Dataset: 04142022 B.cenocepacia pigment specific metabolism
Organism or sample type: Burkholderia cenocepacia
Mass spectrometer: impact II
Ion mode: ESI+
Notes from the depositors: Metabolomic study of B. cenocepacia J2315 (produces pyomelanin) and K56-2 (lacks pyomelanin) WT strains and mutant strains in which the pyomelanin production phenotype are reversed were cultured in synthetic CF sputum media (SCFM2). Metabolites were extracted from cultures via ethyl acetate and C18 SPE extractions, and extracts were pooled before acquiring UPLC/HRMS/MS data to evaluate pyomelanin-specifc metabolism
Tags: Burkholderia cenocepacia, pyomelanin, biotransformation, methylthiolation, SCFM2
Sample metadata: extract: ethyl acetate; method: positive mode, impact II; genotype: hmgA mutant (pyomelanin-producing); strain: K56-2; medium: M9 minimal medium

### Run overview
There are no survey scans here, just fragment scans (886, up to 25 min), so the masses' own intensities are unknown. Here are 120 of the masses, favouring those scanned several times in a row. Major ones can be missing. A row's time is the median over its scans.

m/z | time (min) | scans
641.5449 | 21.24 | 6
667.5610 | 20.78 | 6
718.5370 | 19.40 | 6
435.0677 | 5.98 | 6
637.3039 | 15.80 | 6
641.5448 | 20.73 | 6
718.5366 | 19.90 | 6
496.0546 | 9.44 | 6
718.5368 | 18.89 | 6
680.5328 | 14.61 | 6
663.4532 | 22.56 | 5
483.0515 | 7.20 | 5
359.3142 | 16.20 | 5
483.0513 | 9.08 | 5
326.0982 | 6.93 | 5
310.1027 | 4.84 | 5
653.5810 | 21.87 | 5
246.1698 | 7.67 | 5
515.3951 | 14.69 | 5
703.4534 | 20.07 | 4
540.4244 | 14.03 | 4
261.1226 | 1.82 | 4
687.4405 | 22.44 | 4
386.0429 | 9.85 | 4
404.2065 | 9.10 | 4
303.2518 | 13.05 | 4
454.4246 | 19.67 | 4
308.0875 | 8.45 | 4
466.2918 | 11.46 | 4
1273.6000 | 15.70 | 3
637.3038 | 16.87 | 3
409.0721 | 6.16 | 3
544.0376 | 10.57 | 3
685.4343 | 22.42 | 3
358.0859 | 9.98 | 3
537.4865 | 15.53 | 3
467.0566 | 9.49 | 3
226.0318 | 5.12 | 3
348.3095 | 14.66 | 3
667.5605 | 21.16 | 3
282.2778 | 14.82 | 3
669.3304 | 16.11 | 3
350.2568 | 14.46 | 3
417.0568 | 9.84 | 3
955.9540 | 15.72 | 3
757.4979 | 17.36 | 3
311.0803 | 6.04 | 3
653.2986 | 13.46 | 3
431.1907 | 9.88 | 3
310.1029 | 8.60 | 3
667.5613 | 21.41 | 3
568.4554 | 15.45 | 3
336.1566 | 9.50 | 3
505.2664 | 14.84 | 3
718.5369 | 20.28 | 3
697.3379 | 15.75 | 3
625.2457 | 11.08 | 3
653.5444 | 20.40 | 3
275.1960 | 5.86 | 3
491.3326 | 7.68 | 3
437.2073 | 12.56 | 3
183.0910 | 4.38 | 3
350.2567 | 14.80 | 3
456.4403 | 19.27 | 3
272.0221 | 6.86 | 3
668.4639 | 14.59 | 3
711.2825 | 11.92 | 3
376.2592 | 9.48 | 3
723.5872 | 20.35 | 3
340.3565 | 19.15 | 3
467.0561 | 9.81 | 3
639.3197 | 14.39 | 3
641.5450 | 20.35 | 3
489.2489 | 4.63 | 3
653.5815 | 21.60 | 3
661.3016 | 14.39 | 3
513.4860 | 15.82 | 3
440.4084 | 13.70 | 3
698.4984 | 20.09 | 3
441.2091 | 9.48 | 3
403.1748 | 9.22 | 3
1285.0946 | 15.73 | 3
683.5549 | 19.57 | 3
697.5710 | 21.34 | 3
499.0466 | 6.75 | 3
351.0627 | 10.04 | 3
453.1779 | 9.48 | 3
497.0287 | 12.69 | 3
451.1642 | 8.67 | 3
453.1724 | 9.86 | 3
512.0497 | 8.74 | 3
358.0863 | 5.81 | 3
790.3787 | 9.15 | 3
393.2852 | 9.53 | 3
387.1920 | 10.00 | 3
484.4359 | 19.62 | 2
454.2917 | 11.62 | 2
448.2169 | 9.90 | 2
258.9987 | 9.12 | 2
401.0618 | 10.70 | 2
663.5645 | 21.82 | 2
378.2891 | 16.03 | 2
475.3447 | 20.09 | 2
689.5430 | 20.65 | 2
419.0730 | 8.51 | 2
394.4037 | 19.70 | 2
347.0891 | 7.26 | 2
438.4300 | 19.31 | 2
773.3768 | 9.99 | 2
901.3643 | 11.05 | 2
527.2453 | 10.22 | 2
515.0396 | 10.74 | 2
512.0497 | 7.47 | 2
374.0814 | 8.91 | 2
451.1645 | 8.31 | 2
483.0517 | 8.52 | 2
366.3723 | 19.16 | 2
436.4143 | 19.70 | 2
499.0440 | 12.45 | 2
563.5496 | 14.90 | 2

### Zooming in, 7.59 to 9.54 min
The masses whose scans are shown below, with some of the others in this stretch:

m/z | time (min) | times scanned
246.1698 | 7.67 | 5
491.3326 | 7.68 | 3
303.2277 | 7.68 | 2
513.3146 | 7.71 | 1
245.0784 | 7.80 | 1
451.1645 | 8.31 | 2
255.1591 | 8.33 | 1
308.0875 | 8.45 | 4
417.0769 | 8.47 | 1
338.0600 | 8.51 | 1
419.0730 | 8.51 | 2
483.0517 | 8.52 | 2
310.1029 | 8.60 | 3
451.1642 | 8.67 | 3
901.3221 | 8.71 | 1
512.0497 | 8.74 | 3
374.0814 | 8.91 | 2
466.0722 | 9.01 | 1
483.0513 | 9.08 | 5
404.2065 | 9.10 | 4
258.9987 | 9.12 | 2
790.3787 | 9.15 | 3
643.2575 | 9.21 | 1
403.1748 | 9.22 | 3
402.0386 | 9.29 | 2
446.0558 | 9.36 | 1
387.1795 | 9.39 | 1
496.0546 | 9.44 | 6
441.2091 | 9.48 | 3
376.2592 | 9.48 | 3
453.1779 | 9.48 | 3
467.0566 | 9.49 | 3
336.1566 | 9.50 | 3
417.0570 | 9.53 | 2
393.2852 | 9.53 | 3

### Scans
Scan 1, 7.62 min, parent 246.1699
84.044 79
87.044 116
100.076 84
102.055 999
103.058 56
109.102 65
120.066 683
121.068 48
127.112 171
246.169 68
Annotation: Composition C12H24NO4+; not identified further. (p = 1.00).
Fragment ions:
246.169 precursor
127.112 C8H15O+
120.066 C4H10NO3+
109.102 C8H13+
102.055 C4H8NO2+
100.076 C5H10NO+
87.044 C4H7O2+
84.044 C4H6NO+

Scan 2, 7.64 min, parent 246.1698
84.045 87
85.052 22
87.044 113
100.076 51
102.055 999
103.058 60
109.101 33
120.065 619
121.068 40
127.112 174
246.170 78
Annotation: Composition C12H24NO4+; not identified further. (p = 1.00).
Fragment ions:
246.170 precursor
127.112 C8H15O+
120.065 C4H10NO3+
102.055 C4H8NO2+
100.076 C5H10NO+
87.044 C4H7O2+
84.045 C4H6NO+

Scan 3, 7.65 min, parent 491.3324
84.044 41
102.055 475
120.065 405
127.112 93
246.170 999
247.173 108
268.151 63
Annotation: Composition C24H47N2O8+; not identified further. (p = 0.98).
Fragment ions:
246.170 C12H24NO4+
127.112 C8H15O+
120.065 C4H10NO3+
102.055 C4H8NO2+
84.044 C4H6NO+

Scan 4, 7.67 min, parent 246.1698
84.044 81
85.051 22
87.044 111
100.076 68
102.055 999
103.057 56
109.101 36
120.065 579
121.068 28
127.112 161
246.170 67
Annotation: Composition C12H24NO4+; not identified further. (p = 1.00).
Fragment ions:
246.170 precursor
127.112 C8H15O+
120.065 C4H10NO3+
102.055 C4H8NO2+
100.076 C5H10NO+
87.044 C4H7O2+
84.044 C4H6NO+

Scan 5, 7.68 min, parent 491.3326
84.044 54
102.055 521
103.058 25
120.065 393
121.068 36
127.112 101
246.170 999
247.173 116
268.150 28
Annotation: Composition C24H47N2O8+; not identified further. (p = 0.98).
Fragment ions:
246.170 C12H24NO4+
120.065 C4H10NO3+
102.055 C4H8NO2+
84.044 C4H6NO+

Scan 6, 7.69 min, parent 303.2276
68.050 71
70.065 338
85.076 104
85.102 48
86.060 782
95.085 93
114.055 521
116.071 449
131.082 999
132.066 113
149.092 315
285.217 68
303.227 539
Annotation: Ion C15H31N2O4+, likely [M+H]+ of C15H30N2O4; structure open. (p = 0.99).
Fragment ions:
303.227 precursor
285.217 C15H29N2O3+ (loss of H2O)
149.092 C5H13N2O3+
132.066 C5H10NO3+
131.082 C5H11N2O2+
116.071 C5H10NO2+
114.055 C5H8NO2+
95.085 C7H11+
86.060 C4H8NO+
85.102 C6H13+
85.076 C4H9N2+
70.065 C4H8N+
68.050 C4H6N+

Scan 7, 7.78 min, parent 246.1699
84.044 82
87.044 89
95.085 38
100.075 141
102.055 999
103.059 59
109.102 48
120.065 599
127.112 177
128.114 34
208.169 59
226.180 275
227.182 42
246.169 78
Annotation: Composition C12H24NO4+; not identified further. (p = 1.00).
Fragment ions:
246.169 precursor
127.112 C8H15O+
120.065 C4H10NO3+
109.102 C8H13+
102.055 C4H8NO2+
100.075 C5H10NO+
87.044 C4H7O2+
84.044 C4H6NO+

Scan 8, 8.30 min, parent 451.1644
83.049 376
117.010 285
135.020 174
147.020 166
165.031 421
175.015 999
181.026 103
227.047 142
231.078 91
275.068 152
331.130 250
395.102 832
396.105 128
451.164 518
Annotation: Ion formula probably C19H33O8P2+. (p = 0.61).
Fragment ions:
451.164 precursor
395.102 C15H25O8P2+ (loss of C4H8)
181.026 C5H10O5P+
175.015 C6H8O4P+
165.031 C5H10O4P+
147.020 C5H8O3P+
135.020 C4H8O3P+
83.049 C5H7O+

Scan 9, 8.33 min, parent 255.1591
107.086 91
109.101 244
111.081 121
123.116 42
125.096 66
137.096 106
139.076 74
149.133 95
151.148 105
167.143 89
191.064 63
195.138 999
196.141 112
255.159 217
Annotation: Ion C14H23O4+, likely [M+H]+ of C14H22O4; structure open. (p = 0.89).
Fragment ions:
255.159 precursor
195.138 C12H19O2+ (loss of C2H4O2)
167.143 C11H19O+ (loss of C3H4O3)
151.148 C11H19+
149.133 C11H17+
139.076 C8H11O2+
137.096 C9H13O+
125.096 C8H13O+
123.116 C9H15+
109.101 C8H13+

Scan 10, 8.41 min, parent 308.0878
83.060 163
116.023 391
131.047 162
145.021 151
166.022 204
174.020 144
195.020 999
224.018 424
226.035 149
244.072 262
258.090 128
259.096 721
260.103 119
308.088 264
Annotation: Neutral losses: CH2O2 + H2O to 244.072. Small ions: 83.060 C4H7N2+. Formula: undetermined. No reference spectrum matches.

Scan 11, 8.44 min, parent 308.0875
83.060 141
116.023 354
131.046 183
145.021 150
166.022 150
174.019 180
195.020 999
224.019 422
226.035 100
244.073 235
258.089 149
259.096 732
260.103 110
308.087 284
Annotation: Neutral losses: CH2O2 + H2O to 244.073. Small ions: 83.060 C4H7N2+. Formula: undetermined. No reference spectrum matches.

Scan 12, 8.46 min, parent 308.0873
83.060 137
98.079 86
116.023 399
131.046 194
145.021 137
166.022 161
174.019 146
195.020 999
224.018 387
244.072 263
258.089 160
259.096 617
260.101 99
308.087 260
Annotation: Neutral losses: CH2O2 + H2O to 244.072. Small ions: 83.060 C4H7N2+. Formula: undetermined. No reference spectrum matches.

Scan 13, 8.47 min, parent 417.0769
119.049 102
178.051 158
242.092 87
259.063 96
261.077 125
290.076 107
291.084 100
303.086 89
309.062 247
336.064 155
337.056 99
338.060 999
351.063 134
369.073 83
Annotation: Ranked ion formulas (unconfirmed): C16H21N2O7S2+ 0.21. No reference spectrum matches.

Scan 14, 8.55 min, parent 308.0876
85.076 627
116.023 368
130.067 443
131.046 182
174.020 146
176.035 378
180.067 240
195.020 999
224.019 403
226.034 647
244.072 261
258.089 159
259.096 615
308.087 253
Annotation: Neutral losses: CH2O2 + H2O to 244.072. Small ions: 85.076 C4H9N2+. Formula: undetermined. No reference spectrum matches.

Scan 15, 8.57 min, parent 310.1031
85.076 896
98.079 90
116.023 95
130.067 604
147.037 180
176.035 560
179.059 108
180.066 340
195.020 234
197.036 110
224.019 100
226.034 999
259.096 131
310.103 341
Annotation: Small ions: 85.076 C4H9N2+. Formula: undetermined. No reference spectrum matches.

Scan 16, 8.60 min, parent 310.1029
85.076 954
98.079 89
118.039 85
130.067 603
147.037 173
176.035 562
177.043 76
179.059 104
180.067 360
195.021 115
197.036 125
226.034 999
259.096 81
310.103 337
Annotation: Small ions: 118.039 C6H4N3+, 85.076 C4H9N2+. Formula: undetermined. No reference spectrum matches.

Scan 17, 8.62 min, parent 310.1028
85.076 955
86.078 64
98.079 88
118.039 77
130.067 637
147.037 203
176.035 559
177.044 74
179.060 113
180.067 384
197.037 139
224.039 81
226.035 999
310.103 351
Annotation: Small ions: 118.039 C6H4N3+, 85.076 C4H9N2+. Formula: undetermined. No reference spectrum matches.

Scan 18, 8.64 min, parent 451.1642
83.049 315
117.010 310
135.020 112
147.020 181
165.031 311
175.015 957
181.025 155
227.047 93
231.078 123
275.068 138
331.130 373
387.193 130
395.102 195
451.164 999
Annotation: Ion formula probably C19H33O8P2+. (p = 0.61).
Fragment ions:
451.164 precursor
395.102 C15H25O8P2+ (loss of C4H8)
231.078 C10H16O4P+
181.025 C5H10O5P+
175.015 C6H8O4P+
165.031 C5H10O4P+
147.020 C5H8O3P+
135.020 C4H8O3P+
83.049 C5H7O+

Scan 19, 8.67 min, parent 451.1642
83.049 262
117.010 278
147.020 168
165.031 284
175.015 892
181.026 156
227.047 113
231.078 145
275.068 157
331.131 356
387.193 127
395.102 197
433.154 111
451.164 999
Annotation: Ion formula probably C19H33O8P2+. (p = 0.61).
Fragment ions:
451.164 precursor
433.154 C19H31O7P2+ (loss of H2O)
395.102 C15H25O8P2+ (loss of C4H8)
231.078 C10H16O4P+
181.026 C5H10O5P+
175.015 C6H8O4P+
165.031 C5H10O4P+
147.020 C5H8O3P+
83.049 C5H7O+

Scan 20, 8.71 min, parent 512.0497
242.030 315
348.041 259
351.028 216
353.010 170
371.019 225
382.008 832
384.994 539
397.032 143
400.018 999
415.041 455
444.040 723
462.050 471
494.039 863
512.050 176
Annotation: Neutral losses: H2O to 494.039. Ranked ion formulas (unconfirmed): C25H16NNaO8P+ 0.20. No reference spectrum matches.

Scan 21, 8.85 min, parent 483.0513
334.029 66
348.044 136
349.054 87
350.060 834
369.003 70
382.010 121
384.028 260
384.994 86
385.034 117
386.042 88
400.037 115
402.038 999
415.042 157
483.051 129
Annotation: Ranked ion formulas (unconfirmed): C19H19N2O9S2+ 0.29. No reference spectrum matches.

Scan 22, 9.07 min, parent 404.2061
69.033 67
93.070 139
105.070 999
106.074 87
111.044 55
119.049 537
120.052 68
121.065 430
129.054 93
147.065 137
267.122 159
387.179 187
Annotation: Ion C22H30NO6+, likely [M+NH4]+ of C22H26O6; structure open. (p = 0.94).
Chance of each structure for C22H26O6 [M+NH4]+:
Cc1ccc(C2OC3COC(c4ccc(C)cc4)OC3C(C(O)CO)O2)cc1 47%
Cc1ccc(C2OCC(C(O)C(O)C3COC(c4ccc(C)cc4)O3)O2)cc1 9%
Cc1ccccc1C1OC2COC(c3ccccc3C)OC2C(C(O)CO)O1 4%
Cc1ccc(C2OCC(C3OC(c4ccc(C)cc4)OC3C(O)CO)O2)cc1 3%
other 37%
Fragment ions:
387.179 C22H27O6+ (loss of NH3)
267.122 C14H19O5+
147.065 C6H11O4+
129.054 C6H9O3+
121.065 C8H9O+
119.049 C8H7O+
111.044 C6H7O2+
105.070 C8H9+
93.070 C7H9+
69.033 C4H5O+

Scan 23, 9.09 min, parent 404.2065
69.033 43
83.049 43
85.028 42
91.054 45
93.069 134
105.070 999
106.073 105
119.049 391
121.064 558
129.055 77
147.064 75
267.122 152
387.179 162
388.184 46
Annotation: Ion C22H30NO6+, likely [M+NH4]+ of C22H26O6; structure open. (p = 0.94).
Chance of each structure for C22H26O6 [M+NH4]+:
Cc1ccc(C2OC3COC(c4ccc(C)cc4)OC3C(C(O)CO)O2)cc1 47%
Cc1ccc(C2OCC(C(O)C(O)C3COC(c4ccc(C)cc4)O3)O2)cc1 9%
Cc1ccccc1C1OC2COC(c3ccccc3C)OC2C(C(O)CO)O1 4%
Cc1ccc(C2OCC(C3OC(c4ccc(C)cc4)OC3C(O)CO)O2)cc1 3%
other 37%
Fragment ions:
387.179 C22H27O6+ (loss of NH3)
267.122 C14H19O5+
147.064 C6H11O4+
129.055 C6H9O3+
121.064 C8H9O+
119.049 C8H7O+
105.070 C8H9+
93.069 C7H9+
91.054 C7H7+
85.028 C4H5O2+
83.049 C5H7O+
69.033 C4H5O+

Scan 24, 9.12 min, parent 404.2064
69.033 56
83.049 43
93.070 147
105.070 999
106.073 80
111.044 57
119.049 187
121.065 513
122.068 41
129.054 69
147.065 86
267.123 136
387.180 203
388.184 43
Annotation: Ion C22H30NO6+, likely [M+NH4]+ of C22H26O6; structure open. (p = 0.95).
Chance of each structure for C22H26O6 [M+NH4]+:
Cc1ccc(C2OC3COC(c4ccc(C)cc4)OC3C(C(O)CO)O2)cc1 47%
Cc1ccc(C2OCC(C(O)C(O)C3COC(c4ccc(C)cc4)O3)O2)cc1 9%
Cc1ccccc1C1OC2COC(c3ccccc3C)OC2C(C(O)CO)O1 4%
Cc1ccc(C2OCC(C3OC(c4ccc(C)cc4)OC3C(O)CO)O2)cc1 3%
other 37%
Fragment ions:
387.180 C22H27O6+ (loss of NH3)
267.123 C14H19O5+
147.065 C6H11O4+
129.054 C6H9O3+
121.065 C8H9O+
119.049 C8H7O+
111.044 C6H7O2+
105.070 C8H9+
93.070 C7H9+
83.049 C5H7O+
69.033 C4H5O+

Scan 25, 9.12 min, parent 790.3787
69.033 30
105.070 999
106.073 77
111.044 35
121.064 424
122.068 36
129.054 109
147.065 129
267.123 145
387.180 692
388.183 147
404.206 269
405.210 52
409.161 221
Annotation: Appears at about the same time as scan 22, and together they fit one molecule, C22H26O6, as [M+NH4]+ there and [2M+NH4]+ here. The ion is then C44H56NO12+.
Fragment ions:
409.161 C24H25O6+
404.206 C22H30NO6+
387.180 C22H27O6+
267.123 C14H19O5+
147.065 C6H11O4+
129.054 C6H9O3+
121.064 C8H9O+
105.070 C8H9+

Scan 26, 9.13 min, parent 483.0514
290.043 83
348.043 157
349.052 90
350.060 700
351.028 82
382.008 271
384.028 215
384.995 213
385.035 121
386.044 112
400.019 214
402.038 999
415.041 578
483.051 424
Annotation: Ranked ion formulas (unconfirmed): C19H19N2O9S2+ 0.10. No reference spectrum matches.

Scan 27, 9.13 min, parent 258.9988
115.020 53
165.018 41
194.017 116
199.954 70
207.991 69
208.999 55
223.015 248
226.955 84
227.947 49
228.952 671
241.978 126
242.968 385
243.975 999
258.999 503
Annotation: Ranked ion formulas (unconfirmed): C9H8O7P+ 0.13. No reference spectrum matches.

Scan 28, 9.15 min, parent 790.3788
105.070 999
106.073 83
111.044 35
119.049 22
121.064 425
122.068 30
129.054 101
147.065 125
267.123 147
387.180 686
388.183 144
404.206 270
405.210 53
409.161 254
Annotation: Comes out with scan 22, and the two masses fit one molecule, C22H26O6, as [M+NH4]+ there and [2M+NH4]+ here. That would make the ion C44H56NO12+.
Fragment ions:
409.161 C24H25O6+
404.206 C22H30NO6+
387.180 C22H27O6+
267.123 C14H19O5+
147.065 C6H11O4+
129.054 C6H9O3+
121.064 C8H9O+
105.070 C8H9+

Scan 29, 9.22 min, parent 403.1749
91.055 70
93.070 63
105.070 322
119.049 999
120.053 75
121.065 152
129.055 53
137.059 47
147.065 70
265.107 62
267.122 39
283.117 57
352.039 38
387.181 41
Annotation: Ion C22H27O7+, likely [M+H]+ of C22H26O7; structure open. (p = 0.96). Class: Benzene and substituted derivatives.
Chance of each structure for C22H26O7 [M+H]+:
Cc1ccc(C2OC3COC(c4ccc(CO)cc4)OC3C(C(O)CO)O2)cc1 (in silico) 6%
Cc1ccc(C2OCC3OC(c4ccc(CO)cc4)OC(C(O)CO)C3O2)cc1 (in silico) 4%
Cc1ccc(C(=O)OCC(O)C(O)C(O)C2COC(c3ccc(C)cc3)O2)cc1 (in silico) 4%
other 86%
Fragment ions:
283.117 C14H19O6+
265.107 C14H17O5+
147.065 C6H11O4+
137.059 C8H9O2+
129.055 C6H9O3+
121.065 C8H9O+
119.049 C8H7O+
105.070 C8H9+
93.070 C7H9+
91.055 C7H7+

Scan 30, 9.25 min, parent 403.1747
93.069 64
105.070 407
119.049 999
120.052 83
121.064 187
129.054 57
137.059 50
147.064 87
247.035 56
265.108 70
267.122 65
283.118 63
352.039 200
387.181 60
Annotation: Ion C22H27O7+, likely [M+H]+ of C22H26O7; structure open. (p = 0.95).
Chance of each structure for C22H26O7 [M+H]+:
Cc1ccc(C2OC3COC(c4ccc(CO)cc4)OC3C(C(O)CO)O2)cc1 (in silico) 6%
Cc1ccc(C2OCC3OC(c4ccc(CO)cc4)OC(C(O)CO)C3O2)cc1 (in silico) 4%
Cc1ccc(C(=O)OCC(O)C(O)C(O)C2COC(c3ccc(C)cc3)O2)cc1 (in silico) 4%
other 86%
Fragment ions:
283.118 C14H19O6+
267.122 C14H19O5+
147.064 C6H11O4+
137.059 C8H9O2+
129.054 C6H9O3+
121.064 C8H9O+
119.049 C8H7O+
105.070 C8H9+
93.069 C7H9+

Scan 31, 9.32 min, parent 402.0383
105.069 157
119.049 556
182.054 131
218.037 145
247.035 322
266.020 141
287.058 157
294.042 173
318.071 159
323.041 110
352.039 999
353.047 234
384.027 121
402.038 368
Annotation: Neutral losses: H2O to 384.027. Small ions: 105.069 C8H9+. Formula: undetermined. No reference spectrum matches.

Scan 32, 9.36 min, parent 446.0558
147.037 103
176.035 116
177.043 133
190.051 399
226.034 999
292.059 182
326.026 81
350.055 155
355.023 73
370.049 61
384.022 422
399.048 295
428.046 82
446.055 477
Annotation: Ranked ion formulas (unconfirmed): C20H11F3N3O6+ 0.17; C19H14FN3O7P+ 0.17. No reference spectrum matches.

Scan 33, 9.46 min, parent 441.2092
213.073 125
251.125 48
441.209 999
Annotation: Ion C20H34NaO9+, likely [M+Na]+ of C20H34O9; structure open. (p = 0.97).
Fragment ions:
441.209 precursor
251.125 C12H20NaO4+
213.073 C8H14NaO5+

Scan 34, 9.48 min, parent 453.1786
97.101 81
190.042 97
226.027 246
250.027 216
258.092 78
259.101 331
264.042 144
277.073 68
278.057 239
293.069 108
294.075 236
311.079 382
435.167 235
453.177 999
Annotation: Neutral losses: H2O to 435.167. Small ions: 97.101 C7H13+. Ranked ion formulas (unconfirmed): C20H29N4O6S+ 0.36. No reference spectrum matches.

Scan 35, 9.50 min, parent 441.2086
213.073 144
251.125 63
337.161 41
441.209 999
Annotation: Ion C20H34NaO9+, likely [M+Na]+ of C20H34O9; structure open. (p = 0.97).
Fragment ions:
441.209 precursor
337.161 C16H26NaO6+
213.073 C8H14NaO5+

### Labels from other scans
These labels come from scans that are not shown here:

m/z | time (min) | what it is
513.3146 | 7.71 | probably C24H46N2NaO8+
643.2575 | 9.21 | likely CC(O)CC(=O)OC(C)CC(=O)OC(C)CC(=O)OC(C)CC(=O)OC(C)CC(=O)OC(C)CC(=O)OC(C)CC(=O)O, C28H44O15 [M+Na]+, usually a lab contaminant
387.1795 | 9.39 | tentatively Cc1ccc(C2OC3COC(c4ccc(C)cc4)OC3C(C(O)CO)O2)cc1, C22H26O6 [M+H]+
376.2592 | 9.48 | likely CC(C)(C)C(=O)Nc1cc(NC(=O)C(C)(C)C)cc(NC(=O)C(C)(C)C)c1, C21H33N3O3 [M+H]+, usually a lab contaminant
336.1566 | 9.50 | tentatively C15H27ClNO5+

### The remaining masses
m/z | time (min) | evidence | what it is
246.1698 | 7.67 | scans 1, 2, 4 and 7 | C12H24NO4+
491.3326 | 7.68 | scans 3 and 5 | C24H47N2O8+
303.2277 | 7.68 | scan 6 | probably C15H30N2O4 [M+H]+
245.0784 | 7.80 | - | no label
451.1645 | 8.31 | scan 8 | tentatively C19H33O8P2+
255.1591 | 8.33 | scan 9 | probably C14H22O4 [M+H]+
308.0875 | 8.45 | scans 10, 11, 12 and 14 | no label
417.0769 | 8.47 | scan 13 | no label
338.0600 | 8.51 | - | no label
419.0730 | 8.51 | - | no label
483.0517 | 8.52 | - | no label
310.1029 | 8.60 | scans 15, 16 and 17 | no label
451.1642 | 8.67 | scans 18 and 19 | tentatively C19H33O8P2+
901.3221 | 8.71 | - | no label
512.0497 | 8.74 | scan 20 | no label
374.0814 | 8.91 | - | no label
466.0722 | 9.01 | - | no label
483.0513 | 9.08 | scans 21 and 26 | no label
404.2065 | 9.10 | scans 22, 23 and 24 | probably C22H26O6 [M+NH4]+
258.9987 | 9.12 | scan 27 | no label
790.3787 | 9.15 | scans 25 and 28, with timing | probably [2M+NH4]+ of the molecule that gives 404.2065 (C22H26O6)
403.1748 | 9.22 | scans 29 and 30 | probably C22H26O7 [M+H]+
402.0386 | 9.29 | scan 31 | no label
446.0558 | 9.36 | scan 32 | no label
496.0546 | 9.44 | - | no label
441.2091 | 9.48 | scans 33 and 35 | probably C20H34O9 [M+Na]+
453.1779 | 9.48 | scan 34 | no label
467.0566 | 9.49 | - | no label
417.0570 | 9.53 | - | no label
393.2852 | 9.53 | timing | probably [M+NH4]+ of the molecule that gives 376.2592 (C21H33N3O3), usually a lab contaminant

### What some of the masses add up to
- At 9.10 min, 2 masses probably come from one molecule, C22H26O6: 404.2065 [M+NH4]+ and 790.3787 [2M+NH4]+.
- At 9.48 min, 2 masses probably come from one molecule, likely CC(C)(C)C(=O)Nc1cc(NC(=O)C(C)(C)C)cc(NC(=O)C(C)(C)C)c1 (C21H33N3O3), usually a lab contaminant: 376.2592 [M+H]+ and 393.2852 [M+NH4]+.